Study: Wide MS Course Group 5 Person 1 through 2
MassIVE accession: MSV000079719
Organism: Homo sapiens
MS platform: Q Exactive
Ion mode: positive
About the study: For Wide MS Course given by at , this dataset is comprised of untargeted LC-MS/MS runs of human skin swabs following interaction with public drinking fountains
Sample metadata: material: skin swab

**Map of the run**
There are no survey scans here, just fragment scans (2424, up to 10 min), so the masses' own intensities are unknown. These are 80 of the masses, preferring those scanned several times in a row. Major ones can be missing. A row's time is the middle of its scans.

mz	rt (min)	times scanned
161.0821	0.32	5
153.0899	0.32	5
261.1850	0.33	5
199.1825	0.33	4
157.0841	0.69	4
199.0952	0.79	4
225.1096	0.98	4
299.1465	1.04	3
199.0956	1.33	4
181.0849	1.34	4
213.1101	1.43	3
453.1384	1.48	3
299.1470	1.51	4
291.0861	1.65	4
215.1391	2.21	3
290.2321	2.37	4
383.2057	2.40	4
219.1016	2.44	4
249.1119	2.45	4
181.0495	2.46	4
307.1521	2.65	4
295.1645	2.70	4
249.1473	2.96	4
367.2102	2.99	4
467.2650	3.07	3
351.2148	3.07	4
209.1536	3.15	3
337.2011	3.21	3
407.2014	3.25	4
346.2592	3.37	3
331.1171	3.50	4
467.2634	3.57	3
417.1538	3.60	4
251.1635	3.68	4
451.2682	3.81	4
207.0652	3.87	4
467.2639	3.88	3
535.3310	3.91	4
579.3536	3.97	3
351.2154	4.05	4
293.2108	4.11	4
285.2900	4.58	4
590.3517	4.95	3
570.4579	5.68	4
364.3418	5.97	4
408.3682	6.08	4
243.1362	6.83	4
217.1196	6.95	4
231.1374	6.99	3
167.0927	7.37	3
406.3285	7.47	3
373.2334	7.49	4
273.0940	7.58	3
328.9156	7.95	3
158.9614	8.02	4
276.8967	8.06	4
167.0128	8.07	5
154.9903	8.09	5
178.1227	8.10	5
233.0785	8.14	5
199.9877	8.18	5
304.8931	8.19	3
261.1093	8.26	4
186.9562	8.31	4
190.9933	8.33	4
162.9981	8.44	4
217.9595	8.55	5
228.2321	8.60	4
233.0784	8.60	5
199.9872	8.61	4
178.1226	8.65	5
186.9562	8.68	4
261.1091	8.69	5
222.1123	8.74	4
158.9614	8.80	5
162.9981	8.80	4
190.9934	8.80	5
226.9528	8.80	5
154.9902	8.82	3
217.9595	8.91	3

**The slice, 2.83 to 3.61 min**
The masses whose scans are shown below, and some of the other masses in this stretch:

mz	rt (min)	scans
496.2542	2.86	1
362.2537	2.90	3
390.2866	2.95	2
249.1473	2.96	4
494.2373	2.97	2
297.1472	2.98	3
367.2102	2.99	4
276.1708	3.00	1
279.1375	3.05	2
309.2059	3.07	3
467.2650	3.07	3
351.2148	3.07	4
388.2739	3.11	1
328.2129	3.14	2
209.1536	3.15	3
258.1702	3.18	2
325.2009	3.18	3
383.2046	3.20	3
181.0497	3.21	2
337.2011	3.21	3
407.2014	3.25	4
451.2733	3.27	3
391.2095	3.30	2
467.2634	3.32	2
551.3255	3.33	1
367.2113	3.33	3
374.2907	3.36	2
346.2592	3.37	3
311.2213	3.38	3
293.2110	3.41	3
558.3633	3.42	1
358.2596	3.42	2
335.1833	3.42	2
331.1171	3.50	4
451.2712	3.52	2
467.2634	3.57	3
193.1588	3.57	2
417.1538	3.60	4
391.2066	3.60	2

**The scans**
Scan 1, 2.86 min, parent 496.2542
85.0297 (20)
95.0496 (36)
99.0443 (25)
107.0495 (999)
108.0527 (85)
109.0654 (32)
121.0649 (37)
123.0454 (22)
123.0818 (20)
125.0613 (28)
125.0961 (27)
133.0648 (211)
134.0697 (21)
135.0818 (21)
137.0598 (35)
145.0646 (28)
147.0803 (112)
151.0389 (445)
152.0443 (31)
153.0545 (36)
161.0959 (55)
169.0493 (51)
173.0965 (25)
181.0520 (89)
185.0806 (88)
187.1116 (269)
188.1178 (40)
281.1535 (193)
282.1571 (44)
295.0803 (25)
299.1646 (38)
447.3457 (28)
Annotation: Tentatively OCC1OC(OC(CCc2ccc(O)cc2)CC(O)CCc2ccc(O)cc2)C(O)C(O)C1O or a related isomer (C25H34O9, [M+NH4]+). (p = 0.51).
Peaks: 187.1116: C13H15O+; 185.0806: C9H13O4+; 169.0493: C8H9O4+; 161.0959: C11H13O+; 151.0389: C8H7O3+; 147.0803: C10H11O+; 133.0648: C9H9O+; 107.0495: C7H7O+

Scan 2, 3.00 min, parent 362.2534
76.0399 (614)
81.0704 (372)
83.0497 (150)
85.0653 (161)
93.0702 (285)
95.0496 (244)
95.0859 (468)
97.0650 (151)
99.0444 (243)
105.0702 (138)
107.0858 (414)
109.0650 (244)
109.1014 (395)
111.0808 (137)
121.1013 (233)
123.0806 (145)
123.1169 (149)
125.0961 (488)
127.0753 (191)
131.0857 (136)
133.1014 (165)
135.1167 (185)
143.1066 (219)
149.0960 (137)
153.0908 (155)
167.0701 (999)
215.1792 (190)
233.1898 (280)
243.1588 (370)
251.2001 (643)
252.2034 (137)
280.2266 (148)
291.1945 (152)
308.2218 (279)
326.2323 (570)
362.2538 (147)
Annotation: C18H36NO6+; most likely C18H35NO6 as [M+H]+. No structure assigned. (p = 0.91). Class: Carboxylic acids and derivatives. This scan alone may not settle the call.
Peaks: 362.2538: precursor; 326.2323: C18H32NO4+ (loss of 2 H2O); 308.2218: C18H30NO3+ (loss of 3 H2O); 291.1945: C18H27O3+; 280.2266: C17H30NO2+; 251.2001: C16H27O2+; 243.1588: C13H23O4+; 233.1898: C16H25O+; 215.1792: C16H23+; 167.0701: C9H11O3+; 153.0908: C9H13O2+; 149.0960: C10H13O+; 143.1066: C8H15O2+; 135.1167: C10H15+; 133.1014: C10H13+; 131.0857: C10H11+; 127.0753: C7H11O2+; 125.0961: C8H13O+; 123.1169: C9H15+; 121.1013: C9H13+; 111.0808: C7H11O+; 109.1014: C8H13+; 109.0650: C7H9O+; 107.0858: C8H11+; 105.0702: C8H9+; 99.0444: C5H7O2+; 97.0650: C6H9O+; 95.0859: C7H11+; 95.0496: C6H7O+; 93.0702: C7H9+; 85.0653: C5H9O+; 83.0497: C5H7O+; 81.0704: C6H9+; 76.0399: C2H6NO2+
Possible structures for C18H35NO6 [M+H]+ (probability): O=C(O)CNC(=O)CCCCCCCC(O)C(O)CCCCCCO (in silico): 16%; not listed: 84%

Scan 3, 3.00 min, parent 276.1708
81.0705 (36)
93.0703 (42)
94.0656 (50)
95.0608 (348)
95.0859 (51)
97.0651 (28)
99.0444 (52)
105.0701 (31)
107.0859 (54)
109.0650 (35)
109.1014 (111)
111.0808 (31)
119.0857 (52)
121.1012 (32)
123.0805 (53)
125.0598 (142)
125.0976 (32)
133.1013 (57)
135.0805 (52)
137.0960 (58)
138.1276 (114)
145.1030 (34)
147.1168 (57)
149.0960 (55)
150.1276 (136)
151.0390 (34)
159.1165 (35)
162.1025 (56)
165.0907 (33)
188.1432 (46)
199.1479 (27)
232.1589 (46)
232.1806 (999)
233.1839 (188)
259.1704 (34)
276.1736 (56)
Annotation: Ion formula C15H22N3O2+; adduct and structure open. This scan alone may not settle the call. (p = 0.90).
Peaks: 276.1736: precursor; 232.1806: C14H22N3+ (loss of CO2); 188.1432: C13H18N+ (loss of C2H4N2O2); 162.1025: C9H12N3+; 150.1276: C10H16N+; 149.0960: C10H13O+; 147.1168: C11H15+; 138.1276: C9H16N+; 137.0960: C9H13O+; 135.0805: C9H11O+; 133.1013: C10H13+; 125.0598: C7H9O2+; 119.0857: C9H11+; 109.1014: C8H13+; 107.0859: C8H11+; 99.0444: C5H7O2+; 95.0859: C7H11+; 95.0608: C5H7N2+; 94.0656: C6H8N+; 93.0703: C7H9+
Possible structures for C15H21N3O2 [M+H]+ (probability): CCCCCc1cccn1C(Cc1cnc[nH]1)C(=O)O (in silico): 10%; not listed: 90%

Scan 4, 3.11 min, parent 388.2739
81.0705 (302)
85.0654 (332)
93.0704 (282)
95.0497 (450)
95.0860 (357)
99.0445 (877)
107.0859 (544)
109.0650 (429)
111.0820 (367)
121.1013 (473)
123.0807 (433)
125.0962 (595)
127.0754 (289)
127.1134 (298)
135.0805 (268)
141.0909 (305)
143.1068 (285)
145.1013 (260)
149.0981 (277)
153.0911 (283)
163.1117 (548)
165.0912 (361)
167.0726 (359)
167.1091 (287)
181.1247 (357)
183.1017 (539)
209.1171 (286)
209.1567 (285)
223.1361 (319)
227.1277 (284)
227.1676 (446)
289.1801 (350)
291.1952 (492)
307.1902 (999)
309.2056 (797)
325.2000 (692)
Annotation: Fragments with one fitting formula: 145.1013 C11H13+, 143.1068 C8H15O2+, 135.0805 C9H11O+, 127.0754 C7H11O2+, 125.0962 C8H13O+, 121.1013 C9H13+, 109.0650 C7H9O+, 107.0859 C8H11+, 99.0445 C5H7O2+, 95.0860 C7H11+, 95.0497 C6H7O+, 93.0704 C7H9+, 85.0654 C5H9O+, 81.0705 C6H9+. No confident formula. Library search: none.

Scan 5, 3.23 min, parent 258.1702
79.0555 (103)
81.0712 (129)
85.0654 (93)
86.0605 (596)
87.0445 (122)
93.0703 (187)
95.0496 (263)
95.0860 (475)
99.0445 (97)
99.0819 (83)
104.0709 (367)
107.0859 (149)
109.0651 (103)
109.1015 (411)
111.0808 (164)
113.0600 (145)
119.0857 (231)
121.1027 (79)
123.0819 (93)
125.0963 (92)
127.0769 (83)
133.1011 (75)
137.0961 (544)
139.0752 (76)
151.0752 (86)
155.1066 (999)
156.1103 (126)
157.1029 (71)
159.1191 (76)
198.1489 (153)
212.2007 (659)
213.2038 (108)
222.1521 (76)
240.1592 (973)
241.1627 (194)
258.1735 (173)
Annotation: C13H24NO4+; most likely C13H23NO4 as [M+H]+. No structure assigned. (p = 0.82).
Peaks: 240.1592: C13H22NO3+ (loss of H2O); 198.1489: C11H20NO2+ (loss of C2H4O2); 155.1066: C9H15O2+; 139.0752: C8H11O2+; 137.0961: C9H13O+; 133.1011: C10H13+; 125.0963: C8H13O+; 119.0857: C9H11+; 113.0600: C6H9O2+; 111.0808: C7H11O+; 109.1015: C8H13+; 109.0651: C7H9O+; 107.0859: C8H11+; 104.0709: C4H10NO2+; 99.0445: C5H7O2+; 95.0860: C7H11+; 95.0496: C6H7O+; 93.0703: C7H9+; 87.0445: C4H7O2+; 86.0605: C4H8NO+; 85.0654: C5H9O+

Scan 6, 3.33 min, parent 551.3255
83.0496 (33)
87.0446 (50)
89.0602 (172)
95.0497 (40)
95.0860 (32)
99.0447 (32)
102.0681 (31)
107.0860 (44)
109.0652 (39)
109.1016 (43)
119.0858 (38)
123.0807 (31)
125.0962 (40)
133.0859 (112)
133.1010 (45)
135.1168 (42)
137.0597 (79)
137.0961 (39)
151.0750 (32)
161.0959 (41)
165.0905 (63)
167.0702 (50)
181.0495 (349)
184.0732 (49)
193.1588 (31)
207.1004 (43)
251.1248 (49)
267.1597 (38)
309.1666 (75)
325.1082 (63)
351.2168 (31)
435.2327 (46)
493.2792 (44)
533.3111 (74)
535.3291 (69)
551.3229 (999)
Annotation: Fragments with one fitting formula: 137.0961 C9H13O+, 135.1168 C10H15+, 133.1010 C10H13+, 133.0859 C6H13O3+, 125.0962 C8H13O+, 119.0858 C9H11+, 109.1016 C8H13+, 109.0652 C7H9O+, 107.0860 C8H11+, 99.0447 C5H7O2+, 95.0860 C7H11+, 95.0497 C6H7O+, 89.0602 C4H9O2+, 87.0446 C4H7O2+, 83.0496 C5H7O+. Often a marker: 133.0859 (polyethylene glycol unit), 89.0602 (polyethylene glycol unit); isomers are possible. No confident formula. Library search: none.

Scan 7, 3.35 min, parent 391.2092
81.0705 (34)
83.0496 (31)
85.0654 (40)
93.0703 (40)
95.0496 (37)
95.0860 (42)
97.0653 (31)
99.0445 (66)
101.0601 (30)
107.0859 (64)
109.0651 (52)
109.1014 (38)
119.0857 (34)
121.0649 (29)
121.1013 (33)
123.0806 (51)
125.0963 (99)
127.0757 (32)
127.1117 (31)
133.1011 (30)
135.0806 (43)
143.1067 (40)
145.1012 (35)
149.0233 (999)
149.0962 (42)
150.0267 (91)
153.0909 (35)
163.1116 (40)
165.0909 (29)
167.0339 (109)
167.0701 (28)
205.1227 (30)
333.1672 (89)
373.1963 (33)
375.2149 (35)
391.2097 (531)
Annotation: Tentative composition C22H31O6+. This scan alone may not settle the call. (p = 0.71).
Peaks: 391.2097: precursor; 167.0339: C8H7O4+; 163.1116: C11H15O+; 149.0962: C10H13O+; 149.0233: C8H5O3+; 135.0806: C9H11O+; 125.0963: C8H13O+; 109.0651: C7H9O+; 107.0859: C8H11+; 99.0445: C5H7O2+; 95.0860: C7H11+; 85.0654: C5H9O+

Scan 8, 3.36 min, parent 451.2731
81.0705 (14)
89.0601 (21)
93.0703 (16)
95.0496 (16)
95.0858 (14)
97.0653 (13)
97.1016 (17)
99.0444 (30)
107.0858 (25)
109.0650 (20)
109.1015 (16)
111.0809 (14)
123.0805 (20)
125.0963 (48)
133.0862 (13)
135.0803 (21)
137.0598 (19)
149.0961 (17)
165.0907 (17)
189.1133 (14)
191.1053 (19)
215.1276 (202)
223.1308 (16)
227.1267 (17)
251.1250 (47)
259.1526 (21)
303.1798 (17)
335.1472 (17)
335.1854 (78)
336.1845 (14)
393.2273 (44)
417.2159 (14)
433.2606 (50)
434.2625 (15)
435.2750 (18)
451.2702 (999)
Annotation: Fragments with one fitting formula: 149.0961 C10H13O+, 133.0862 C6H13O3+, 125.0963 C8H13O+, 111.0809 C7H11O+, 109.1015 C8H13+, 109.0650 C7H9O+, 107.0858 C8H11+, 99.0444 C5H7O2+, 97.1016 C7H13+, 97.0653 C6H9O+, 95.0858 C7H11+, 95.0496 C6H7O+, 93.0703 C7H9+, 89.0601 C4H9O2+, 81.0705 C6H9+. No confident formula. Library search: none.

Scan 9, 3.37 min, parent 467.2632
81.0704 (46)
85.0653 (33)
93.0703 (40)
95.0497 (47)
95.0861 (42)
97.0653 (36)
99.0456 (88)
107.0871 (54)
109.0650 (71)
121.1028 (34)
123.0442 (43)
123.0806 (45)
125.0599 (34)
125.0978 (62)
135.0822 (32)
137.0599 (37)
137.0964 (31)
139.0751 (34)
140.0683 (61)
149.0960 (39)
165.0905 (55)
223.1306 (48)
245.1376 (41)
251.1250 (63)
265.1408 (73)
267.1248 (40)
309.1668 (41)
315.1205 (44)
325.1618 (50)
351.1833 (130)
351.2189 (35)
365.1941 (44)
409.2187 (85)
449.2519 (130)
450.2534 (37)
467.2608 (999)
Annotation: C23H40NaO8+; most likely C23H40O8 as [M+Na]+. No structure assigned. This scan alone may not settle the call. (p = 0.78).
Peaks: 467.2608: precursor; 449.2519: C23H38NaO7+ (loss of H2O); 409.2187: C20H34NaO7+ (loss of C3H6O); 365.1941: C18H30NaO6+; 325.1618: C15H26NaO6+; 309.1668: C15H26NaO5+; 265.1408: C13H22NaO4+; 251.1250: C12H20NaO4+; 245.1376: C12H21O5+; 223.1306: C11H20NaO3+; 165.0905: C10H13O2+; 149.0960: C10H13O+; 139.0751: C8H11O2+; 137.0964: C9H13O+; 137.0599: C8H9O2+; 125.0599: C7H9O2+; 123.0442: C7H7O2+; 109.0650: C7H9O+; 97.0653: C6H9O+; 95.0861: C7H11+; 95.0497: C6H7O+; 93.0703: C7H9+; 85.0653: C5H9O+; 81.0704: C6H9+

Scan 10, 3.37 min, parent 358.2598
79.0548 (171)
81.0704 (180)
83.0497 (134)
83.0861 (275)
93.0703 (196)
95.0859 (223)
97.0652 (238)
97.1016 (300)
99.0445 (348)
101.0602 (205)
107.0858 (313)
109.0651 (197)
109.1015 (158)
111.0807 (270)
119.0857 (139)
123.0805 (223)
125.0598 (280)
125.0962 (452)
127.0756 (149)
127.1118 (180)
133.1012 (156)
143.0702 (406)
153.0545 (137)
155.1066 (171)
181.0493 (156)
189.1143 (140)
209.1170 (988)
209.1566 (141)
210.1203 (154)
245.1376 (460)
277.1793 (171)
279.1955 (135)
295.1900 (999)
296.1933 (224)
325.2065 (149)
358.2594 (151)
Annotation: Fragments with one fitting formula: 133.1012 C10H13+, 127.1118 C8H15O+, 127.0756 C7H11O2+, 125.0962 C8H13O+, 125.0598 C7H9O2+, 119.0857 C9H11+, 111.0807 C7H11O+, 109.1015 C8H13+, 109.0651 C7H9O+, 107.0858 C8H11+, 101.0602 C5H9O2+, 99.0445 C5H7O2+, 97.1016 C7H13+, 97.0652 C6H9O+, 95.0859 C7H11+, 93.0703 C7H9+, 83.0861 C6H11+, 83.0497 C5H7O+, 81.0704 C6H9+, 79.0548 C6H7+. Candidate ion formulas, none certain: C19H36NO5+ 0.39. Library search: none.

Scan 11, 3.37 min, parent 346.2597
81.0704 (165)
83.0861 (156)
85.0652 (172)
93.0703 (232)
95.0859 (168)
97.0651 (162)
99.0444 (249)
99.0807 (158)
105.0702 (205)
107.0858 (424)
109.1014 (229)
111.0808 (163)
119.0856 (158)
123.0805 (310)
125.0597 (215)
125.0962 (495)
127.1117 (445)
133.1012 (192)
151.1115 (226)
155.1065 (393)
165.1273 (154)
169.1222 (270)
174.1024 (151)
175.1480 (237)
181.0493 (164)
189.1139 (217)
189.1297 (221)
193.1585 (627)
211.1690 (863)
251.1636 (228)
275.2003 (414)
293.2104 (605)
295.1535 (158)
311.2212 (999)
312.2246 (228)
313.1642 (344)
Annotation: C18H36NO5+; most likely C18H32O5 as [M+NH4]+. No structure assigned. (p = 0.89).
Peaks: 311.2212: C18H31O4+ (loss of H2O + NH3); 293.2104: C18H29O3+ (loss of 2 H2O + NH3); 275.2003: C18H27O2+; 251.1636: C15H23O3+; 211.1690: C13H23O2+; 175.1480: C13H19+; 169.1222: C10H17O2+; 165.1273: C11H17O+; 155.1065: C9H15O2+; 151.1115: C10H15O+; 133.1012: C10H13+; 127.1117: C8H15O+; 125.0962: C8H13O+; 125.0597: C7H9O2+; 119.0856: C9H11+; 111.0808: C7H11O+; 109.1014: C8H13+; 107.0858: C8H11+; 105.0702: C8H9+; 99.0807: C6H11O+; 99.0444: C5H7O2+; 97.0651: C6H9O+; 95.0859: C7H11+; 93.0703: C7H9+; 85.0652: C5H9O+; 83.0861: C6H11+; 81.0704: C6H9+

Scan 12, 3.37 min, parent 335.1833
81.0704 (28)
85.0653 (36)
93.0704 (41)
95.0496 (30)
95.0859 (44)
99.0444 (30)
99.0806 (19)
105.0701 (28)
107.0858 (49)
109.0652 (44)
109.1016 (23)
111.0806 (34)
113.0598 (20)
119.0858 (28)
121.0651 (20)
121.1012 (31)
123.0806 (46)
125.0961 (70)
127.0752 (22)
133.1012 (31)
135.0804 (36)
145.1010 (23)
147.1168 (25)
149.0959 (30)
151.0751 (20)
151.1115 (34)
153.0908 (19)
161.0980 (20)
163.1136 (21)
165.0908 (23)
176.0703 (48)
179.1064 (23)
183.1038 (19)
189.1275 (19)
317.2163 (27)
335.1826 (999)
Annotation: Tentative composition C17H28NaO5+. Another ion of the same compound would help confirm this. (p = 0.66).
Peaks: 335.1826: precursor; 189.1275: C13H17O+; 179.1064: C11H15O2+; 165.0908: C10H13O2+; 153.0908: C9H13O2+; 151.1115: C10H15O+; 151.0751: C9H11O2+; 149.0959: C10H13O+; 147.1168: C11H15+; 145.1010: C11H13+; 135.0804: C9H11O+; 133.1012: C10H13+; 127.0752: C7H11O2+; 125.0961: C8H13O+; 121.1012: C9H13+; 121.0651: C8H9O+; 119.0858: C9H11+; 113.0598: C6H9O2+; 111.0806: C7H11O+; 109.1016: C8H13+; 109.0652: C7H9O+; 107.0858: C8H11+; 105.0701: C8H9+; 99.0806: C6H11O+; 99.0444: C5H7O2+; 95.0859: C7H11+; 95.0496: C6H7O+; 93.0704: C7H9+; 85.0653: C5H9O+; 81.0704: C6H9+

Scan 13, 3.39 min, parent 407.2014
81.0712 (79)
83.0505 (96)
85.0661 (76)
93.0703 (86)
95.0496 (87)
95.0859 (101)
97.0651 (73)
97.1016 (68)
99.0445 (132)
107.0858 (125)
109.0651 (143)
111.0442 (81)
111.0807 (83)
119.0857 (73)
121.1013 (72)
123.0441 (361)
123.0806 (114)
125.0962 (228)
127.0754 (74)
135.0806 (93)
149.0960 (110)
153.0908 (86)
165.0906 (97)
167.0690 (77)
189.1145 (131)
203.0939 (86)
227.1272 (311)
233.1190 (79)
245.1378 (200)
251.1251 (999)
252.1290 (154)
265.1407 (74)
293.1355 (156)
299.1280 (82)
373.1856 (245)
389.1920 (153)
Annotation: Losses from the precursor: H2O to 389.1920. Fragments with one fitting formula: 135.0806 C9H11O+, 127.0754 C7H11O2+, 125.0962 C8H13O+, 123.0441 C7H7O2+, 121.1013 C9H13+, 119.0857 C9H11+, 111.0807 C7H11O+, 111.0442 C6H7O2+, 109.0651 C7H9O+, 107.0858 C8H11+, 99.0445 C5H7O2+, 97.1016 C7H13+, 97.0651 C6H9O+, 95.0859 C7H11+, 95.0496 C6H7O+, 93.0703 C7H9+. No confident formula. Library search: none.

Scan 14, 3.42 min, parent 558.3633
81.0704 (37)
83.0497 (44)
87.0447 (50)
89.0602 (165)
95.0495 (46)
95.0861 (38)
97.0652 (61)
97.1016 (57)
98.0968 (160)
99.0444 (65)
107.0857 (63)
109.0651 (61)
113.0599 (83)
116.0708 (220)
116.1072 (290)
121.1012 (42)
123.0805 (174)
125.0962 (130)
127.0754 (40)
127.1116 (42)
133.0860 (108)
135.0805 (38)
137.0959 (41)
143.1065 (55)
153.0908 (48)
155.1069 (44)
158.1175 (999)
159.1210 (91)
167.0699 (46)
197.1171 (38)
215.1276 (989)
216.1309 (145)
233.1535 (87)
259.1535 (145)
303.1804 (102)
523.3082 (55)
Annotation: Tentative composition C29H52NO9+. (p = 0.83).
Peaks: 303.1804: C15H27O6+; 259.1535: C13H23O5+; 233.1535: C15H21O2+; 215.1276: C11H19O4+; 167.0699: C9H11O3+; 158.1175: C8H16NO2+; 155.1069: C9H15O2+; 153.0908: C9H13O2+; 143.1065: C8H15O2+; 137.0959: C9H13O+; 133.0860: C6H13O3+; 127.1116: C8H15O+; 125.0962: C8H13O+; 121.1012: C9H13+; 116.1072: C6H14NO+; 116.0708: C5H10NO2+; 113.0599: C6H9O2+; 109.0651: C7H9O+; 107.0857: C8H11+; 99.0444: C5H7O2+; 98.0968: C6H12N+; 97.1016: C7H13+; 97.0652: C6H9O+; 95.0495: C6H7O+; 89.0602: C4H9O2+; 87.0447: C4H7O2+; 83.0497: C5H7O+

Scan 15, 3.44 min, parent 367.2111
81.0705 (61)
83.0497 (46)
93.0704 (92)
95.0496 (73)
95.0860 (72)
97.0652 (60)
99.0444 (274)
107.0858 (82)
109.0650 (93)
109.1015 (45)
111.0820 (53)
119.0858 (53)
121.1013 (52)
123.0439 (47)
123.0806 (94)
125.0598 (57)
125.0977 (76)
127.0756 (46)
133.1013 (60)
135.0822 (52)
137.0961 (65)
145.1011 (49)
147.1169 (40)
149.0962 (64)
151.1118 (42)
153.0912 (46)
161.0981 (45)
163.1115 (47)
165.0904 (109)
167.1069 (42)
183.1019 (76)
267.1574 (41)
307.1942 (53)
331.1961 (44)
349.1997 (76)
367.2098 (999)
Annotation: Tentative composition C20H31O6+. (p = 0.67).
Peaks: 367.2098: precursor; 349.1997: C20H29O5+ (loss of H2O); 183.1019: C10H15O3+; 167.1069: C10H15O2+; 165.0904: C10H13O2+; 163.1115: C11H15O+; 153.0912: C9H13O2+; 151.1118: C10H15O+; 149.0962: C10H13O+; 147.1169: C11H15+; 145.1011: C11H13+; 137.0961: C9H13O+; 133.1013: C10H13+; 127.0756: C7H11O2+; 125.0598: C7H9O2+; 123.0439: C7H7O2+; 121.1013: C9H13+; 119.0858: C9H11+; 109.1015: C8H13+; 109.0650: C7H9O+; 107.0858: C8H11+; 99.0444: C5H7O2+; 97.0652: C6H9O+; 95.0860: C7H11+; 95.0496: C6H7O+; 93.0704: C7H9+; 83.0497: C5H7O+; 81.0705: C6H9+

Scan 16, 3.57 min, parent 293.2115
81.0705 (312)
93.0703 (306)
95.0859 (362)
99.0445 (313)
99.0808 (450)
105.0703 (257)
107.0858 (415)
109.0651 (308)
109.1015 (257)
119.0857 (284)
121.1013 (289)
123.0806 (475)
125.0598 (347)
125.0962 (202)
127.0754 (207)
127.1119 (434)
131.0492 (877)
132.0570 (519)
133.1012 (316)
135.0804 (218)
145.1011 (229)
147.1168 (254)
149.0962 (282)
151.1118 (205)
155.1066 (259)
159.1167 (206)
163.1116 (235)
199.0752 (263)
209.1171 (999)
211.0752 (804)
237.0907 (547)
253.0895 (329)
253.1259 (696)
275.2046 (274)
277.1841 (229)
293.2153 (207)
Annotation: This mass peaks at the same time as that of scan 11, and together they fit one molecule, C18H32O5, as [M+NH4]+ there and [M+H-2H2O]+ here. So this ion is probably C18H29O3+.
Peaks: 209.1171: C12H17O3+ (loss of C6H12); 163.1116: C11H15O+; 159.1167: C12H15+; 155.1066: C9H15O2+; 151.1118: C10H15O+; 149.0962: C10H13O+; 147.1168: C11H15+; 145.1011: C11H13+; 135.0804: C9H11O+; 133.1012: C10H13+; 132.0570: C9H8O+•; 131.0492: C9H7O+; 127.1119: C8H15O+; 127.0754: C7H11O2+; 125.0962: C8H13O+; 125.0598: C7H9O2+; 121.1013: C9H13+; 119.0857: C9H11+; 109.1015: C8H13+; 109.0651: C7H9O+; 107.0858: C8H11+; 105.0703: C8H9+; 99.0808: C6H11O+; 99.0445: C5H7O2+; 95.0859: C7H11+; 93.0703: C7H9+; 81.0705: C6H9+

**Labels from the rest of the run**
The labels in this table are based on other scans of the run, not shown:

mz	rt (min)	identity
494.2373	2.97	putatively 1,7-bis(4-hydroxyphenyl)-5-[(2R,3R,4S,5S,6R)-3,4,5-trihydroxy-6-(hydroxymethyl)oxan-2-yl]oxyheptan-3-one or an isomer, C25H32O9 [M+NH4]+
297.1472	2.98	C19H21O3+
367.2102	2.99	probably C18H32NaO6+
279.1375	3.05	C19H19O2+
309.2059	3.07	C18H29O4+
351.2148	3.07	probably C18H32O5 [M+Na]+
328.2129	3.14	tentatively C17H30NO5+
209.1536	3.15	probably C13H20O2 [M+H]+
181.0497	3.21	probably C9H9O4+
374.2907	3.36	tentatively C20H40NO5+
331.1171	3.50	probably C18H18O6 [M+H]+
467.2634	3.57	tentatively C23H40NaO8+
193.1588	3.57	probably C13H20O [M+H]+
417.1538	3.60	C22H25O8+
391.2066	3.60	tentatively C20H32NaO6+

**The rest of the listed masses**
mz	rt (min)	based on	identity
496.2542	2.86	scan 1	tentatively OCC1OC(OC(CCc2ccc(O)cc2)CC(O)CCc2ccc(O)cc2)C(O)C(O)C1O or an isomer, C25H34O9 [M+NH4]+
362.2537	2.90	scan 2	probably C18H35NO6 [M+H]+
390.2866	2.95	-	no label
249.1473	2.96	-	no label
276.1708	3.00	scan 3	probably C15H22N3O2+
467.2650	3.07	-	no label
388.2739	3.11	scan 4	no label
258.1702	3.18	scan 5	probably C13H23NO4 [M+H]+
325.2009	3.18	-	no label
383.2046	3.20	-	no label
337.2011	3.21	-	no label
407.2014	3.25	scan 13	no label
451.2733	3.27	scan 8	no label
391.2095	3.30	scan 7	tentatively C22H31O6+
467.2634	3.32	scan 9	probably C23H40O8 [M+Na]+
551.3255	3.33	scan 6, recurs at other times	no label (perhaps background, or a peak's tail)
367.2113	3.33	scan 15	tentatively C20H31O6+
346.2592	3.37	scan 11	probably C18H32O5 [M+NH4]+
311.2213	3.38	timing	probably [M+H-H2O]+ of the molecule that gives 346.2592 (C18H32O5)
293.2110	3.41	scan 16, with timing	probably [M+H-2H2O]+ of the molecule that gives 346.2592 (C18H32O5)
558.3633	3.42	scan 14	tentatively C29H52NO9+
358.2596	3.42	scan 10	no label
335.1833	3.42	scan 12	tentatively C17H28NaO5+
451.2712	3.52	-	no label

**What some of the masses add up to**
- At 3.37 min, 3 masses probably come from one molecule, C18H32O5: 346.2592 [M+NH4]+, 311.2213 [M+H-H2O]+ and 293.2110 [M+H-2H2O]+.